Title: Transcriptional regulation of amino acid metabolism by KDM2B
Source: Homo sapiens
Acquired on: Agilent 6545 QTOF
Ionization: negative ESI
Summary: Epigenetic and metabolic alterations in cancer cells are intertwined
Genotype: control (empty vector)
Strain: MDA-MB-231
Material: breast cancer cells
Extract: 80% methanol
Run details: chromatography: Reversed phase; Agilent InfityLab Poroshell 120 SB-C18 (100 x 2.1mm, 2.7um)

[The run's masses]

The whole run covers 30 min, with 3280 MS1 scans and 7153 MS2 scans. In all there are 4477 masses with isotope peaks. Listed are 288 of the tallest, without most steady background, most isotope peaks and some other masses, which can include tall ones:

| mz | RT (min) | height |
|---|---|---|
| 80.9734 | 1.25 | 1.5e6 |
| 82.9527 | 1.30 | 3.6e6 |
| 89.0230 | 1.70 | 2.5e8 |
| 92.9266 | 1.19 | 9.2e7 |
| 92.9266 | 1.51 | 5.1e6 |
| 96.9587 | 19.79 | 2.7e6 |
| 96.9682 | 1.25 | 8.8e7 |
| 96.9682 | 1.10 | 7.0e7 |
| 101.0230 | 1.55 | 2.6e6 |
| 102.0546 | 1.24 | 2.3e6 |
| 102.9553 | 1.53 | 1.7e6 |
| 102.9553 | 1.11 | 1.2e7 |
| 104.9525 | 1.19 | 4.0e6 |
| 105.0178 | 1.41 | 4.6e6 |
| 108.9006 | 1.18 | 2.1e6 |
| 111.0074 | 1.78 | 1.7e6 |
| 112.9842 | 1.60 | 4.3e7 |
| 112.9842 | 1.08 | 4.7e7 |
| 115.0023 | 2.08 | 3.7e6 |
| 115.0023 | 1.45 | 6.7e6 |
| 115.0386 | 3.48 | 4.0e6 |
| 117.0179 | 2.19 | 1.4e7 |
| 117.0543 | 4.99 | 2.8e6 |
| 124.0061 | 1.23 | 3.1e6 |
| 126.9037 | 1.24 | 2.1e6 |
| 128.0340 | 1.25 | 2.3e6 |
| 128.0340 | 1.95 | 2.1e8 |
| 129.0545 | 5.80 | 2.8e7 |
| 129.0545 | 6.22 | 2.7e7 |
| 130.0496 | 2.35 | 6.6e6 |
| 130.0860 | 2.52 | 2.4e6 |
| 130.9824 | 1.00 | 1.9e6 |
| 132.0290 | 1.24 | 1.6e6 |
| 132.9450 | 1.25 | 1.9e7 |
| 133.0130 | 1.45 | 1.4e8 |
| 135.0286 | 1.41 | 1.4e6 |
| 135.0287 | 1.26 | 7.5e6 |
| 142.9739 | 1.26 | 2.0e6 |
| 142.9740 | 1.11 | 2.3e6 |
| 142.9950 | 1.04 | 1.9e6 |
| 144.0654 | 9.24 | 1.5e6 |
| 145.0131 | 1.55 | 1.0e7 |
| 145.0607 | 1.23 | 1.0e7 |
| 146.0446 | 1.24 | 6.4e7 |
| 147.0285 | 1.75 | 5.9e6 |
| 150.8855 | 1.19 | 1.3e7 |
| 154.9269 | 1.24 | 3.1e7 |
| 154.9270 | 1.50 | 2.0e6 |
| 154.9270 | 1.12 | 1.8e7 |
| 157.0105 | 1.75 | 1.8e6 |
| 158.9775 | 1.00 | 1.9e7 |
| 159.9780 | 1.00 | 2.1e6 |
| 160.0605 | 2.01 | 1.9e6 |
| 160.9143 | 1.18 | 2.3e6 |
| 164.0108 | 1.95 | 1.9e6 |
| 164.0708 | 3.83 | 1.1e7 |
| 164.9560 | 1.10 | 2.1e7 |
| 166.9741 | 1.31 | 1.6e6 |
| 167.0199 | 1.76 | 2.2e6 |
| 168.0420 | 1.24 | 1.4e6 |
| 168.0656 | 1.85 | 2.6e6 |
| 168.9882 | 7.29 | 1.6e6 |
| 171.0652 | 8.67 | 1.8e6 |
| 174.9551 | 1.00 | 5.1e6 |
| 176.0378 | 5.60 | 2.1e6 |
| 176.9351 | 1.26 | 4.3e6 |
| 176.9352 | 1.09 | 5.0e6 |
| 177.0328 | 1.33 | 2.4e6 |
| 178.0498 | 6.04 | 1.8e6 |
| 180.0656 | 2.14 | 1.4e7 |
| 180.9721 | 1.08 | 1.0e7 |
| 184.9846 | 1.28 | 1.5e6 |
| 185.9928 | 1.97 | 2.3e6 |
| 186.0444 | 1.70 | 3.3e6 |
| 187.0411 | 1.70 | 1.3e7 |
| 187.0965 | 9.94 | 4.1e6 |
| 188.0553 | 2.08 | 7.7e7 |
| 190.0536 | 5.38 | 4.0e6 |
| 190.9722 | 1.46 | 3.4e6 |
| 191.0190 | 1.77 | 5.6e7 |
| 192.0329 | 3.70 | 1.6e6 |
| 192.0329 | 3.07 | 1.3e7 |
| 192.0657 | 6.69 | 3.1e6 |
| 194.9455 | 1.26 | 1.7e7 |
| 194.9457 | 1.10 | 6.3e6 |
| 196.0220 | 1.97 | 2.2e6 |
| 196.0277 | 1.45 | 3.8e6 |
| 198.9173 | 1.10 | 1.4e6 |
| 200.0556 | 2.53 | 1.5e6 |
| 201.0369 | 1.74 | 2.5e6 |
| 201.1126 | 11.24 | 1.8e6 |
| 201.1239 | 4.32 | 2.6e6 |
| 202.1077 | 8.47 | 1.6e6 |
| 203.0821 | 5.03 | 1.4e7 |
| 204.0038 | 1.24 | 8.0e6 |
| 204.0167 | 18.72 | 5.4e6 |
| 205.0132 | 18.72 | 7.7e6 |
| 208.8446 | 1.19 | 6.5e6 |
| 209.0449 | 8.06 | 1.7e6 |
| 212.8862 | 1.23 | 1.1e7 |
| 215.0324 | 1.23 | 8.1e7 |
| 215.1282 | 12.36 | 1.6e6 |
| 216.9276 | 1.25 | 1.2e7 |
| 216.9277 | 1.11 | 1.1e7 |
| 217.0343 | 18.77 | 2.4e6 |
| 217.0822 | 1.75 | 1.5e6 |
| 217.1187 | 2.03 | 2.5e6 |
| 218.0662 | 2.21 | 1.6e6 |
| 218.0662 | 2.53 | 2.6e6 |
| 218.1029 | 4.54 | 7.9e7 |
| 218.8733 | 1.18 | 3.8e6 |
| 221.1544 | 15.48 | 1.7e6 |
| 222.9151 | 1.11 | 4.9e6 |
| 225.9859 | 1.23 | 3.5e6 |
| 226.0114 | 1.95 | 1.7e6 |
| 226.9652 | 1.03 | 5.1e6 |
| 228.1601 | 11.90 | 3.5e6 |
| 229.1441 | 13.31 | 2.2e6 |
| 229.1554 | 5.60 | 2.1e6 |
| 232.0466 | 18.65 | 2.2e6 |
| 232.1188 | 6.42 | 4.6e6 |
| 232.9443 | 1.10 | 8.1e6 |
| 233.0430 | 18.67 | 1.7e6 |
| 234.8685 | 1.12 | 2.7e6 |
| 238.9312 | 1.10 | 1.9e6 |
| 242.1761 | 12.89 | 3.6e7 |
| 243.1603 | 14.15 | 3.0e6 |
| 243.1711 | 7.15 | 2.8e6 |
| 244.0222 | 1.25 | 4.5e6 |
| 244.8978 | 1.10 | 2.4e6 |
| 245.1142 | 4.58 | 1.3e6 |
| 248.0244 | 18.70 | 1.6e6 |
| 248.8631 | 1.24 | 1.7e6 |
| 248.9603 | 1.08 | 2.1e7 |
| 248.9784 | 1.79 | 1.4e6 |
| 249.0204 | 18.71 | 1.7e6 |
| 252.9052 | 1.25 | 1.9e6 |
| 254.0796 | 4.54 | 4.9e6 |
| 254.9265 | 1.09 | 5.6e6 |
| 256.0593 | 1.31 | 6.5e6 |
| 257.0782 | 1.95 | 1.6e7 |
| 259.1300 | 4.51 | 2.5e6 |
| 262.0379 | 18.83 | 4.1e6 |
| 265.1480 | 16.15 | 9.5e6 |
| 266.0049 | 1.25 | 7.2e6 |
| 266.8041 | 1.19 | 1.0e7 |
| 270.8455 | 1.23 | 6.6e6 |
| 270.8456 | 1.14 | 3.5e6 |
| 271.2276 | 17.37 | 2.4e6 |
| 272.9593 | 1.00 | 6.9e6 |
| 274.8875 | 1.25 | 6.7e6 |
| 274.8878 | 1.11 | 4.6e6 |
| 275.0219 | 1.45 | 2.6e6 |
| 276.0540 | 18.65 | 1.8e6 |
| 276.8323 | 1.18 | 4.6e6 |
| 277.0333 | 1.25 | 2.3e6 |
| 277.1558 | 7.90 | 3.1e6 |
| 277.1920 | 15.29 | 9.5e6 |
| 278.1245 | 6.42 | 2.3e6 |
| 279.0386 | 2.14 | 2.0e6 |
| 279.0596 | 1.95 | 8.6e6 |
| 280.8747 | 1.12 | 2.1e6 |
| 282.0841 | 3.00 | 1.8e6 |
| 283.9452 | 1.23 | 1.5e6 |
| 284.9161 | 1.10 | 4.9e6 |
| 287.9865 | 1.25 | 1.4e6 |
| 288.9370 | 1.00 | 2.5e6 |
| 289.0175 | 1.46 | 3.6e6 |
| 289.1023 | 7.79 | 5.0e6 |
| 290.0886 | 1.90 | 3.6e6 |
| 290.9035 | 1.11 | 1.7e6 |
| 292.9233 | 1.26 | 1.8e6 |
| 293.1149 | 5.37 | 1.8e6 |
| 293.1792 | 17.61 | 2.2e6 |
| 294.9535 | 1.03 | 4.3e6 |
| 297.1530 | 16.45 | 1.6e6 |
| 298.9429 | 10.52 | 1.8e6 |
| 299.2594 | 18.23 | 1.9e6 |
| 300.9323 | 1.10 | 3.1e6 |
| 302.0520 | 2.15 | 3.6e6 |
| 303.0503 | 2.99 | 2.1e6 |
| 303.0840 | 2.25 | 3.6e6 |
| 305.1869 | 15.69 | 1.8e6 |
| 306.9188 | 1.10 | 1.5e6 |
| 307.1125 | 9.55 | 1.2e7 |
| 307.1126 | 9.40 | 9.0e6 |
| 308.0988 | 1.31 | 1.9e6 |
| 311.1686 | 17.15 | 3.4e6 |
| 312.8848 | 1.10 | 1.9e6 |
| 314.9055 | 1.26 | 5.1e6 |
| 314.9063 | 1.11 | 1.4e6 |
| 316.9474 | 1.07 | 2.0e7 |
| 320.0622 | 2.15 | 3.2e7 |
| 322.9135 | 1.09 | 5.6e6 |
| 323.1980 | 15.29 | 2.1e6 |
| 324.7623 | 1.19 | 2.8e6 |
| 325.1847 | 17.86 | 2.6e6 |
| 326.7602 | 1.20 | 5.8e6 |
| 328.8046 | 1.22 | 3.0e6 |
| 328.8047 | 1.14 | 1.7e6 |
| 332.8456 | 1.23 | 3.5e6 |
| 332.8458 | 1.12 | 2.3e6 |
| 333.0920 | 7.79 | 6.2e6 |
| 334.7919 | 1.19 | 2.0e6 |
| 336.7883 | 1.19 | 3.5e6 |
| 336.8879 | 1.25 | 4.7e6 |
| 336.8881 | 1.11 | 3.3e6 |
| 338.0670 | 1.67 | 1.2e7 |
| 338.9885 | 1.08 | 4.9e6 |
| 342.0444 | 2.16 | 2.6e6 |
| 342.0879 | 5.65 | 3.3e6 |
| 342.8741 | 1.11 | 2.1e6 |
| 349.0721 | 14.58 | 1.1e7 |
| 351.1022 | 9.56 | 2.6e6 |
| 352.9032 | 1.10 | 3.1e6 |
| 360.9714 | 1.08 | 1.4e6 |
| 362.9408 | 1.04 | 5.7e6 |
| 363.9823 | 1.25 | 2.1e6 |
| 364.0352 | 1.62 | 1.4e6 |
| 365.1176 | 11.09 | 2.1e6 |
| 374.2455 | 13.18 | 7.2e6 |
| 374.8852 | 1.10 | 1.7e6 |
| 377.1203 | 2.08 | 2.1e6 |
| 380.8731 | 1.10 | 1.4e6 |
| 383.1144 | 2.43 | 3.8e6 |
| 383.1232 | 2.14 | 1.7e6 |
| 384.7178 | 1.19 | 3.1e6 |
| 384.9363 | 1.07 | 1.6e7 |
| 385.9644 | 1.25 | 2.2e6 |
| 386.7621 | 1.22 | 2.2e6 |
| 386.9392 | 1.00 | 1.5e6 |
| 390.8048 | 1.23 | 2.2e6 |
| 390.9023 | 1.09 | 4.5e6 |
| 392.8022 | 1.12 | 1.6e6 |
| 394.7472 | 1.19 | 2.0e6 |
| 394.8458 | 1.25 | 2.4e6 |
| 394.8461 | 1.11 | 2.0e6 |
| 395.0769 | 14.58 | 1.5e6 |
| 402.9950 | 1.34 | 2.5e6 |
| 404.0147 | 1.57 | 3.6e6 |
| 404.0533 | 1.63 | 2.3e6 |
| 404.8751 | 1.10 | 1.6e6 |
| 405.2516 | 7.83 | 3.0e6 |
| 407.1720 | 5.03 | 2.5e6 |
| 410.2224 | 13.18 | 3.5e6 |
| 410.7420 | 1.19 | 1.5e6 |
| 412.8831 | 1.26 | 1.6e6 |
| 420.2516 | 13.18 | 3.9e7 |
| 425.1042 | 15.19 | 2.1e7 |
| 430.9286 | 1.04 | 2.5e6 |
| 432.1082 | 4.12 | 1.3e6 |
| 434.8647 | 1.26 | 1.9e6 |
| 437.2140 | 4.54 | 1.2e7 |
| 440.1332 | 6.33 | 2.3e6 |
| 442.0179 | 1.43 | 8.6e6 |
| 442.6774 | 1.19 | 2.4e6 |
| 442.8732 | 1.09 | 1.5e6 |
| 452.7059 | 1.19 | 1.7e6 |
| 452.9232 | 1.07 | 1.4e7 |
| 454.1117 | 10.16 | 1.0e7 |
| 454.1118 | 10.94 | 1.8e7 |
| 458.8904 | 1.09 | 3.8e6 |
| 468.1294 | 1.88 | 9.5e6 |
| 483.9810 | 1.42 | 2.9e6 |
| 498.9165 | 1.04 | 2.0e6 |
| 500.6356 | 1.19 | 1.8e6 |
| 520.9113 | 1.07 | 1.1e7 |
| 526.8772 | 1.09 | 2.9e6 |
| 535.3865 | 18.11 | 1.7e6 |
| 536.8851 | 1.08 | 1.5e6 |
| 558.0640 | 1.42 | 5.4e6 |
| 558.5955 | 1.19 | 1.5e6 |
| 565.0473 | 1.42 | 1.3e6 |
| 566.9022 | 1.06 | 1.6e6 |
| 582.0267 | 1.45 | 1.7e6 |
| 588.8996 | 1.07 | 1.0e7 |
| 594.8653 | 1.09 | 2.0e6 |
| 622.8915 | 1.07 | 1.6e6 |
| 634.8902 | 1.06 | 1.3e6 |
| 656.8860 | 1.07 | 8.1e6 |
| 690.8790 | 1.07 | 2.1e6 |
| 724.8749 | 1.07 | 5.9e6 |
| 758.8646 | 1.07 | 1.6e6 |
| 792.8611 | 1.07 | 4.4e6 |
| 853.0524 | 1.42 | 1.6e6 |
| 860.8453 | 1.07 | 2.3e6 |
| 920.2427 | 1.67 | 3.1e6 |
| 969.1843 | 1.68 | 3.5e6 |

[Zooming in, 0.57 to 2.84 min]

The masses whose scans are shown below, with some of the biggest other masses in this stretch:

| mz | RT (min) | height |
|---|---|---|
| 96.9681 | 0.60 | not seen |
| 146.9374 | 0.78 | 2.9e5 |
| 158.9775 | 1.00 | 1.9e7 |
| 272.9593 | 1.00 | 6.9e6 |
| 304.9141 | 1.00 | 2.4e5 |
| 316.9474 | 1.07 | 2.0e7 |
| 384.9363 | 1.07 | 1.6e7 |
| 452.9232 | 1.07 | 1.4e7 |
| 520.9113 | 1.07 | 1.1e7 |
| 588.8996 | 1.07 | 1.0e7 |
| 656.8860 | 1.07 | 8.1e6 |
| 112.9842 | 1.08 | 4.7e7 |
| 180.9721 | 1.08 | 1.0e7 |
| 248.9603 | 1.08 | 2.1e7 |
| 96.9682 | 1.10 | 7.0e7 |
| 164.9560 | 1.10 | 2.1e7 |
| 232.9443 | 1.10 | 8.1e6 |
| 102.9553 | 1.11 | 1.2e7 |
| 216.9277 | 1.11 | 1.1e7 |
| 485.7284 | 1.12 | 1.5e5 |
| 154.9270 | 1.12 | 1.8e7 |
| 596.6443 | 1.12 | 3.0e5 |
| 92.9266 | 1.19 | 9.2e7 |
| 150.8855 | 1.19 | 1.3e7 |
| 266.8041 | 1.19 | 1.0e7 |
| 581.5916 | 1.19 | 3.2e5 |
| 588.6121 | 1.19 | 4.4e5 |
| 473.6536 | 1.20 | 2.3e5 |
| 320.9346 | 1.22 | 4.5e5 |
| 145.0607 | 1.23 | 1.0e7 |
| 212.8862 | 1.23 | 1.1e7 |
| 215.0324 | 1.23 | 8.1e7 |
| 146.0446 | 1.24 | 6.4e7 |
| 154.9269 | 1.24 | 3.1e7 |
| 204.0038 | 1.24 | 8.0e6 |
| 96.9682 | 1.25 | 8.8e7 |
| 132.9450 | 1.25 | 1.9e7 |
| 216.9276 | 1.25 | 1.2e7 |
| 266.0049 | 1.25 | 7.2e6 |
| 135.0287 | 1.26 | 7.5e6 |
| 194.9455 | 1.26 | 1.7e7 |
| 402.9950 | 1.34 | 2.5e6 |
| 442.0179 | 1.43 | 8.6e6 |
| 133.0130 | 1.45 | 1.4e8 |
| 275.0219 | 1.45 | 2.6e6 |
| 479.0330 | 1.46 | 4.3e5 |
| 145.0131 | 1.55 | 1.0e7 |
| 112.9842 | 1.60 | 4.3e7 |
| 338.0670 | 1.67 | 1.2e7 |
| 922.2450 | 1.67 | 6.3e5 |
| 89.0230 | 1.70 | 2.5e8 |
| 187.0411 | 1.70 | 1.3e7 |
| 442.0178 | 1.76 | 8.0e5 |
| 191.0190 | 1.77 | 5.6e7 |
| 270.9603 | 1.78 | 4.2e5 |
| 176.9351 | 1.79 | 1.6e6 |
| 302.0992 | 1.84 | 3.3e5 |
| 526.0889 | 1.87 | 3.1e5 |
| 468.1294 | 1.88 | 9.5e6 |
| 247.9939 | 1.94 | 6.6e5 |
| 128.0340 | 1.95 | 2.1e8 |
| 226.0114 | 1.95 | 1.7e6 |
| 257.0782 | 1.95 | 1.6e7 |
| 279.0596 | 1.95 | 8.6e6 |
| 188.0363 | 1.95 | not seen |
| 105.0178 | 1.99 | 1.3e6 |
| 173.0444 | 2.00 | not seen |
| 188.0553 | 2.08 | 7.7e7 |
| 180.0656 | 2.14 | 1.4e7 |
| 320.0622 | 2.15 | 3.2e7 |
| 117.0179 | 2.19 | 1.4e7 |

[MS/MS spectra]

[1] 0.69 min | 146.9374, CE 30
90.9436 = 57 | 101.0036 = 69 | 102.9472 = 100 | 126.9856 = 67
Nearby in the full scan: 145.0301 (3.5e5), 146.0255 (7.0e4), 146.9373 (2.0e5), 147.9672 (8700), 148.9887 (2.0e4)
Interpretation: Likely inorganic or metal-containing ion.

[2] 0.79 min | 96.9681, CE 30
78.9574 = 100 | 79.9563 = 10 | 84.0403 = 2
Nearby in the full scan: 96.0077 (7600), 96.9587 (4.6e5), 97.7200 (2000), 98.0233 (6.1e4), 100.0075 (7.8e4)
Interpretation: Likely inorganic or metal-containing ion.

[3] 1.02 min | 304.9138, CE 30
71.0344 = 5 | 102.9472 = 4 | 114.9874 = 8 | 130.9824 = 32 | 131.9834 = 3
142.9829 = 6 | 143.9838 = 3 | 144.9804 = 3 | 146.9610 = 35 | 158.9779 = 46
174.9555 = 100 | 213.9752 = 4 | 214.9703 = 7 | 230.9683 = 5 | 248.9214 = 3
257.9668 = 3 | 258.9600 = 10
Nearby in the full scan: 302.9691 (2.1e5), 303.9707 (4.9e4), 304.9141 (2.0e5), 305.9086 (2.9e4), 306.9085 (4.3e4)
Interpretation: Likely inorganic or metal-containing ion. This scan alone may not settle the call.

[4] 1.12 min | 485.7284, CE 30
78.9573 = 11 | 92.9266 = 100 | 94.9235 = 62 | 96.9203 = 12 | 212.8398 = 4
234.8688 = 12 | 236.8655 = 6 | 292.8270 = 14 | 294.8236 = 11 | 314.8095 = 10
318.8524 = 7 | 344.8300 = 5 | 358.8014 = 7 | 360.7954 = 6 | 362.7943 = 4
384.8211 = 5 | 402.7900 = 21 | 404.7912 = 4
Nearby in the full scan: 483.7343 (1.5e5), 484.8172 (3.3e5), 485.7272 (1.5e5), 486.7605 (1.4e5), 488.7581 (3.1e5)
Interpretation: Likely inorganic or metal-containing ion.

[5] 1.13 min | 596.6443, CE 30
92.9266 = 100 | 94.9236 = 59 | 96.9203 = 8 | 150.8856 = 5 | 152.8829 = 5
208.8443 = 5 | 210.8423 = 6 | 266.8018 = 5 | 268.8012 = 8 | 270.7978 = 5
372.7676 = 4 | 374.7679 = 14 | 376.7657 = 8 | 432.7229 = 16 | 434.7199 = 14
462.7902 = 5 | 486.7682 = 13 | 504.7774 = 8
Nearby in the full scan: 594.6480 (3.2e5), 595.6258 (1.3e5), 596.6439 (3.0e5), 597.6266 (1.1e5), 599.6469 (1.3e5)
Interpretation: Likely inorganic or metal-containing ion.

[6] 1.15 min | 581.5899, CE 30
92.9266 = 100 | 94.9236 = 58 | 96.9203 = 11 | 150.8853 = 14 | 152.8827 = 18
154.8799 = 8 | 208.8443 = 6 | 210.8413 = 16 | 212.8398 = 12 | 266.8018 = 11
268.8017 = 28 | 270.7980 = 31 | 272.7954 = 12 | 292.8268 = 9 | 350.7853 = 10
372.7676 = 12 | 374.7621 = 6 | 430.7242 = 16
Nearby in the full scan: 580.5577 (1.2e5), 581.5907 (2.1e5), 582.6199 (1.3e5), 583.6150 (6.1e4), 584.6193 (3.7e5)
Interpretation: Likely inorganic or metal-containing ion.

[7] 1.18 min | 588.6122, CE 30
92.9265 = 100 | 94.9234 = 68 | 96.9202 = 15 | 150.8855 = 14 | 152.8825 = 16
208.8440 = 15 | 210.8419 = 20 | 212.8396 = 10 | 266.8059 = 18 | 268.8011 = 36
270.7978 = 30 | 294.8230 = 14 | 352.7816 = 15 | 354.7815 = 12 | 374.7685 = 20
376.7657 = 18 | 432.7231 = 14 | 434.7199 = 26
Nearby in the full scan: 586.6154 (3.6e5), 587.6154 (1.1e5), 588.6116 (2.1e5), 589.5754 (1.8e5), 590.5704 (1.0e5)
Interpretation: Likely inorganic or metal-containing ion.

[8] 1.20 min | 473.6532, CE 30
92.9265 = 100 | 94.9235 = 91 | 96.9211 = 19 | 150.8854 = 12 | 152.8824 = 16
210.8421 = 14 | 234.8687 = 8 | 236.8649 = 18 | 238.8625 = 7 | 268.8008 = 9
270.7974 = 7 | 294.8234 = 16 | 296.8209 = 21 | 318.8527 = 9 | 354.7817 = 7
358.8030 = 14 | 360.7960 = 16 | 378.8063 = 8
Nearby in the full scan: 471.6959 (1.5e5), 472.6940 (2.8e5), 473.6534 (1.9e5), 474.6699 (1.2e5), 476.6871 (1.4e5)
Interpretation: Likely inorganic or metal-containing ion.

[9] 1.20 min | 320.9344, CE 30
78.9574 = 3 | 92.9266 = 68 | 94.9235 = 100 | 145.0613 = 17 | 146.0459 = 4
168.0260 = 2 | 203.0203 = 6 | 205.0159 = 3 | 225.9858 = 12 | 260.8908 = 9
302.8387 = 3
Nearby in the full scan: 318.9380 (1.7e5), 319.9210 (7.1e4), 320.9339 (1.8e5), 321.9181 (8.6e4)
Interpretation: Likely inorganic or metal-containing ion.

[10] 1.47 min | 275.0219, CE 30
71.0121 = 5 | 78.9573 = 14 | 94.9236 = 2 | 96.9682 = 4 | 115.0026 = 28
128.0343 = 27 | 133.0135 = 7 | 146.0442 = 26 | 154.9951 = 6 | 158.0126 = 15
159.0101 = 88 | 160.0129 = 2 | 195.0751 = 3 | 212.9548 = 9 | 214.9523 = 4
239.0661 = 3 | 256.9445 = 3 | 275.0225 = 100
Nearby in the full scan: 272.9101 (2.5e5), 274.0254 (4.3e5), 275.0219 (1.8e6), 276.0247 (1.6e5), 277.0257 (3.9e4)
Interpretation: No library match. No confident formula.

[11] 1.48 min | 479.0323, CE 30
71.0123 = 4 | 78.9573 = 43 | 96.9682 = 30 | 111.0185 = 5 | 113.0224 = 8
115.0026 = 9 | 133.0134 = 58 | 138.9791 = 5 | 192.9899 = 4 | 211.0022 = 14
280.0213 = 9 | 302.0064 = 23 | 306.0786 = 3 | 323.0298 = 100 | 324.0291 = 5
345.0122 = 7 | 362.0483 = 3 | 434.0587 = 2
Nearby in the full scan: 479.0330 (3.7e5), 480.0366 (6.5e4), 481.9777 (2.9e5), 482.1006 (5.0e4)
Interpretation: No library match. No confident formula.

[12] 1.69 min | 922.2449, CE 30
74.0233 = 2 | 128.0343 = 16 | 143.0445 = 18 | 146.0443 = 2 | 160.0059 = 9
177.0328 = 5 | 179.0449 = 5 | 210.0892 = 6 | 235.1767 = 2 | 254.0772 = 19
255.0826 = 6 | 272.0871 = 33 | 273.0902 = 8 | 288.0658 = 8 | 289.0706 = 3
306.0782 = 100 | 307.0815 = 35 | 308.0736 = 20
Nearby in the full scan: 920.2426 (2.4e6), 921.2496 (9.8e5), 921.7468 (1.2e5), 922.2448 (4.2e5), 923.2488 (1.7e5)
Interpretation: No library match. No confident formula.

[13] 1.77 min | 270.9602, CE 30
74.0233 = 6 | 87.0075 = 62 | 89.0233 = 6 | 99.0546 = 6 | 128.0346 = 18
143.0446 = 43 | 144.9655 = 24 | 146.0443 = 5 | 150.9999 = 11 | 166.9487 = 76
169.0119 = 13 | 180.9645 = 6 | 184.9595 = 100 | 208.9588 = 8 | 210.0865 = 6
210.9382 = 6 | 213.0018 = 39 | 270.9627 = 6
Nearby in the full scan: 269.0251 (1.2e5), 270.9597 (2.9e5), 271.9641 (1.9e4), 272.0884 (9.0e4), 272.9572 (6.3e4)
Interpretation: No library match. No confident formula.

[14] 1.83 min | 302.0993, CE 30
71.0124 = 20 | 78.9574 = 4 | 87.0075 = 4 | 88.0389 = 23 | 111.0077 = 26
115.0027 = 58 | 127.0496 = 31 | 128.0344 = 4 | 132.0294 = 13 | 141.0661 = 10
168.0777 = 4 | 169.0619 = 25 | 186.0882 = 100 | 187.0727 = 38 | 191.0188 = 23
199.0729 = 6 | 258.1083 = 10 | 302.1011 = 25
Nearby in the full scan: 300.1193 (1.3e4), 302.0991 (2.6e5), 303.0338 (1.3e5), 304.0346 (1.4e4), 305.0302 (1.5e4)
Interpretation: Ion formula C11H16N3O7-; adduct and structure open. Likely class: Carboxylic acids and derivatives.
Annotated peaks: 71.0124: C3H3O2-; 88.0389: C3H6NO2-; 111.0077: C5H3O3- (C6H13N3O4 lost); 115.0027: C4H3O4- (C7H13N3O3 lost); 127.0496: C5H7N2O2- (C6H9NO5 lost); 132.0294: C4H6NO4- (C7H10N2O3 lost); 141.0661: C6H9N2O2- (C5H7NO5 lost); 187.0727: C10H9N3O-•; 191.0188: C6H7O7- (C5H9N3 lost); 258.1083: C10H16N3O5- (CO2 lost)

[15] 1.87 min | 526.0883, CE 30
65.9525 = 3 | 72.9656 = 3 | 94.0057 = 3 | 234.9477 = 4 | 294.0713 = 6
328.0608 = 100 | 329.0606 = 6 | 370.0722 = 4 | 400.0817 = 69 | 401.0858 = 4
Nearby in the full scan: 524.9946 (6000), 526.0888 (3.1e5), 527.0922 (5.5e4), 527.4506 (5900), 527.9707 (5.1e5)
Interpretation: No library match. Formula candidates: C18H26NO13P2- 0.68. The first would be C18H27NO13P2 as [M-H]-. If C18H26NO13P2-: assigned product ions: 329.0606 C10H18O10P-, 294.0713 C10H17NO7P-.

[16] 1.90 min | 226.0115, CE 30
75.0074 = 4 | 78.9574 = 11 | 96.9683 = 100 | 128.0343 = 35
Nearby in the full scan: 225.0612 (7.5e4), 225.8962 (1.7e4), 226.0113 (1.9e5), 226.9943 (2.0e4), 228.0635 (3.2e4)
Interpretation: Ion formula C5H9NO7P-; adduct and structure open. Likely class: Carboxylic acids and derivatives.
Annotated peaks: 78.9574: O3P- (C5H9NO4 lost); 96.9683: H2O4P- (C5H7NO3 lost); 128.0343: C5H6NO3- (H3PO4 lost)

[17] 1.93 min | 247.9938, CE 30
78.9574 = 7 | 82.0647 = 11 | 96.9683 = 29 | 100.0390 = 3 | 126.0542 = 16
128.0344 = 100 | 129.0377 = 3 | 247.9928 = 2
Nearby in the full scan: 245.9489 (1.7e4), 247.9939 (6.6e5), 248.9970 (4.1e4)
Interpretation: Likely formula C5H10NO7P ([M+Na-2H]-, ion C5H8NNaO7P-). Likely class: Carboxylic acids and derivatives. Another ion of the same compound would help confirm this.
Annotated peaks: 96.9683: H2O4P- (C5H6NNaO3 lost); 128.0344: C5H6NO3- (H2NaO4P lost); 247.9928: C5H8NNaO7P- (precursor)

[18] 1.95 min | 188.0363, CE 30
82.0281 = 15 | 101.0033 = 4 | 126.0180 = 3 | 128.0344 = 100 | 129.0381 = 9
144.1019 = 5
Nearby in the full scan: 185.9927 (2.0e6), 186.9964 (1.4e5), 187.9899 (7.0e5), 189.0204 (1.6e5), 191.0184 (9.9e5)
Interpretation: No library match. No confident formula.

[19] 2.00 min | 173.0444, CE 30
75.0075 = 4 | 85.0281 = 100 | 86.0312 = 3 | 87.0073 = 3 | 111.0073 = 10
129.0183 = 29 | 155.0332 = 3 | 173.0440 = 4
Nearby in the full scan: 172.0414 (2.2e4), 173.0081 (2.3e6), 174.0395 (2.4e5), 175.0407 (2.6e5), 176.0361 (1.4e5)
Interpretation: Ion formula C7H9O5-; adduct and structure open.
Annotated peaks: 85.0281: C4H5O2- (C3H4O3 lost); 111.0073: C5H3O3- (C2H6O2 lost); 129.0183: C5H5O4- (C2H4O lost); 173.0440: C7H9O5- (precursor)

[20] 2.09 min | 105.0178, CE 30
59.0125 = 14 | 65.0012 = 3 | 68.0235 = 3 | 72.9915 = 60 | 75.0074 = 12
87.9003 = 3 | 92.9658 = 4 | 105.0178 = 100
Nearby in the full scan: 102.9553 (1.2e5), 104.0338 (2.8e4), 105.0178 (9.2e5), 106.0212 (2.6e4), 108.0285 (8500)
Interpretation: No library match. No confident formula. Precursor loses CH2O to 75.0074, CH4O to 72.9915, CH2O2 to 59.0125.

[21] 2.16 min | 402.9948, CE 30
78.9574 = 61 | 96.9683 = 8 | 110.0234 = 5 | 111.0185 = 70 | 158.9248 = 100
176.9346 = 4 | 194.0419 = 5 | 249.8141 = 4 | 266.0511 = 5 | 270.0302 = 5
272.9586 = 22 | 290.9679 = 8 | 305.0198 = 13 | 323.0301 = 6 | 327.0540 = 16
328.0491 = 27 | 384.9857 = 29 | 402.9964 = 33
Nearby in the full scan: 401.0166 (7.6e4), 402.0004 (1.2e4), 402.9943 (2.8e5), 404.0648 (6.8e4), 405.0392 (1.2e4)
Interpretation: Putatively Uridine 5'-diphosphate (C9H14N2O12P2, [M-H]-): O=c1nc(O)ccn1C1OC(COP(=O)(O)OP(=O)(O)O)C(O)C1O. Class: Pyrimidine nucleotides.
Annotated peaks: 96.9683: H2O4P- dihydrogen phosphate; 111.0185: C4H3N2O2- (piece *n1ccc(O)nc1=O)

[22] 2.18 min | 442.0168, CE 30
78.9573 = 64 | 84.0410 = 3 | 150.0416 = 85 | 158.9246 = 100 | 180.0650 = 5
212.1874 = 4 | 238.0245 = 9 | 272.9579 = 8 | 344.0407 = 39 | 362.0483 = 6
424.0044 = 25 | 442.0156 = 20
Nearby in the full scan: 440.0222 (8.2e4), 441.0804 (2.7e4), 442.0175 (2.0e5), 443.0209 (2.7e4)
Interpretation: Ion formula C10H14N5O11P2-; adduct and structure open.

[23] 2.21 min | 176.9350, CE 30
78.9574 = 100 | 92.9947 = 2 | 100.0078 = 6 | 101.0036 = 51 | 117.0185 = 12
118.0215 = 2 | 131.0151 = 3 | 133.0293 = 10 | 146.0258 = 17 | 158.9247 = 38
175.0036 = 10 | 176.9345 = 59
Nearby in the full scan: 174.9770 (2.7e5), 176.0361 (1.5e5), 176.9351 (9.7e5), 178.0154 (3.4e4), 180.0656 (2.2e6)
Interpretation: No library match. No confident formula. Precursor loses H3PO4 to 78.9574.

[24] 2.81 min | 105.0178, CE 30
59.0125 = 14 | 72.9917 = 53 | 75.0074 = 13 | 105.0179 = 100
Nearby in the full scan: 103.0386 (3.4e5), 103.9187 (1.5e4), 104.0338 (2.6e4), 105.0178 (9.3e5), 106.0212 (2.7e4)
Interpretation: Best ion formula, uncertain: C3H5O4-.
Annotated peaks: 59.0125: C2H3O2- (CH2O2 lost); 72.9917: C2HO3- (CH4O lost); 75.0074: C2H3O3- (CH2O lost); 105.0179: C3H5O4- (precursor)

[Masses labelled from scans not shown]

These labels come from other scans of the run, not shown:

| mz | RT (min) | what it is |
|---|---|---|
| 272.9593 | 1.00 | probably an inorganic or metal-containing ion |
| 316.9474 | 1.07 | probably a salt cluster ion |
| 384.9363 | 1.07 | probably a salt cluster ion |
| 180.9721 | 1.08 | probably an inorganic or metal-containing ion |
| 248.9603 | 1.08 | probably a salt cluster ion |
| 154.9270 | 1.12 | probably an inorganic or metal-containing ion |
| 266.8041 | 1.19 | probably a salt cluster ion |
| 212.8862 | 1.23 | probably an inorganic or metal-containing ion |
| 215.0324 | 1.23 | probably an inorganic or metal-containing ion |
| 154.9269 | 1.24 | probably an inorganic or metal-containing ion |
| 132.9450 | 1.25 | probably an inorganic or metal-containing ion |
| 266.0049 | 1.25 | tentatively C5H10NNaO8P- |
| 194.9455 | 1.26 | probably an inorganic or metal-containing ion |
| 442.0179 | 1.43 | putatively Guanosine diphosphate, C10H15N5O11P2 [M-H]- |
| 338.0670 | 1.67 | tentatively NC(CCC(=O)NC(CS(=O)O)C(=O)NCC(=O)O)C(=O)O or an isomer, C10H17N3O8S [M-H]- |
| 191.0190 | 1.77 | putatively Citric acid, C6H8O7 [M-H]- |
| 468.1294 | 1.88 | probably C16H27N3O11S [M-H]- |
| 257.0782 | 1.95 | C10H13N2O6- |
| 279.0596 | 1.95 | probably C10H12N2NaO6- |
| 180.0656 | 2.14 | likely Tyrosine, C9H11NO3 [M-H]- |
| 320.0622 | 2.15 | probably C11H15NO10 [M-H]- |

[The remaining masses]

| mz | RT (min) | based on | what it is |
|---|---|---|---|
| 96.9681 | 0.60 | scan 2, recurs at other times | probably an inorganic or metal-containing ion (not in the survey scan, so doubtful) (perhaps background, or a peak's tail) |
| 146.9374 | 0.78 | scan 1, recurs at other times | probably an inorganic or metal-containing ion (perhaps background, or a peak's tail) |
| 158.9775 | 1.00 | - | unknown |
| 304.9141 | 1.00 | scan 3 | probably an inorganic or metal-containing ion |
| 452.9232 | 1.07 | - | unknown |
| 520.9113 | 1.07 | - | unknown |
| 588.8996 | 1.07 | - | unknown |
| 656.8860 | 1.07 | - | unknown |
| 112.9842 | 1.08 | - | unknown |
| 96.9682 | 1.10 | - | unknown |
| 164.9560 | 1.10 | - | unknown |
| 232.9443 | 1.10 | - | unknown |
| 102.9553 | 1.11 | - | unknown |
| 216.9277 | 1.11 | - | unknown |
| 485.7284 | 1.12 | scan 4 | probably an inorganic or metal-containing ion |
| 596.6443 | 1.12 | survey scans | probably an isotope peak of 594.6480 |
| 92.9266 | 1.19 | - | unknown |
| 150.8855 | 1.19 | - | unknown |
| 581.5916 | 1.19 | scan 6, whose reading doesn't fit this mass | unknown |
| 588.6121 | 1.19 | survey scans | probably an isotope peak of 586.6154 |
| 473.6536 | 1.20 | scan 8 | probably an inorganic or metal-containing ion |
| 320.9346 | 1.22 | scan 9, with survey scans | probably an isotope peak of 318.9379 |
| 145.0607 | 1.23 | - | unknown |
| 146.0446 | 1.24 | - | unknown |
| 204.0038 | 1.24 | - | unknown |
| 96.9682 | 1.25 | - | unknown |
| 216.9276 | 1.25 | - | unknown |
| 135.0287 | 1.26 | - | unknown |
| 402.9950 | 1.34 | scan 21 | putatively Uridine 5'-diphosphate, C9H14N2O12P2 [M-H]- |
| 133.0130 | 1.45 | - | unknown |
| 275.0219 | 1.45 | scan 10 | unknown |
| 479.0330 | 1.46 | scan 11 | unknown |
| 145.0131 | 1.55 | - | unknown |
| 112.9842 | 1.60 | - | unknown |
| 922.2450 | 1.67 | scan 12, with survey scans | probably an isotope peak of 920.2427 |
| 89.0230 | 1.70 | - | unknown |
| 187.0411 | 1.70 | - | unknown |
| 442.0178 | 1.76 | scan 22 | probably C10H14N5O11P2- |
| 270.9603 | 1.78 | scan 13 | unknown |
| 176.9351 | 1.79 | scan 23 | unknown |
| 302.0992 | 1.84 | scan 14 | C11H16N3O7- |
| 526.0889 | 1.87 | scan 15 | unknown |
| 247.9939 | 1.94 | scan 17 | probably C5H10NO7P [M+Na-2H]- |
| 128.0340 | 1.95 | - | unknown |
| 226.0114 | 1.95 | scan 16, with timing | probably [M-H]- of the molecule that gives 247.9939 (C5H10NO7P) |
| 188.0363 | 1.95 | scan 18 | unknown |
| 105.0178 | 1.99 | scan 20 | unknown |
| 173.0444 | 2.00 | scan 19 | C7H9O5- (not in the survey scan, so doubtful) |
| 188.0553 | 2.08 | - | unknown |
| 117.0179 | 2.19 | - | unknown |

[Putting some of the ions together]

- At 1.94 min, 2 masses probably come from one molecule, C5H10NO7P: 247.9939 [M+Na-2H]- and 226.0114 [M-H]-.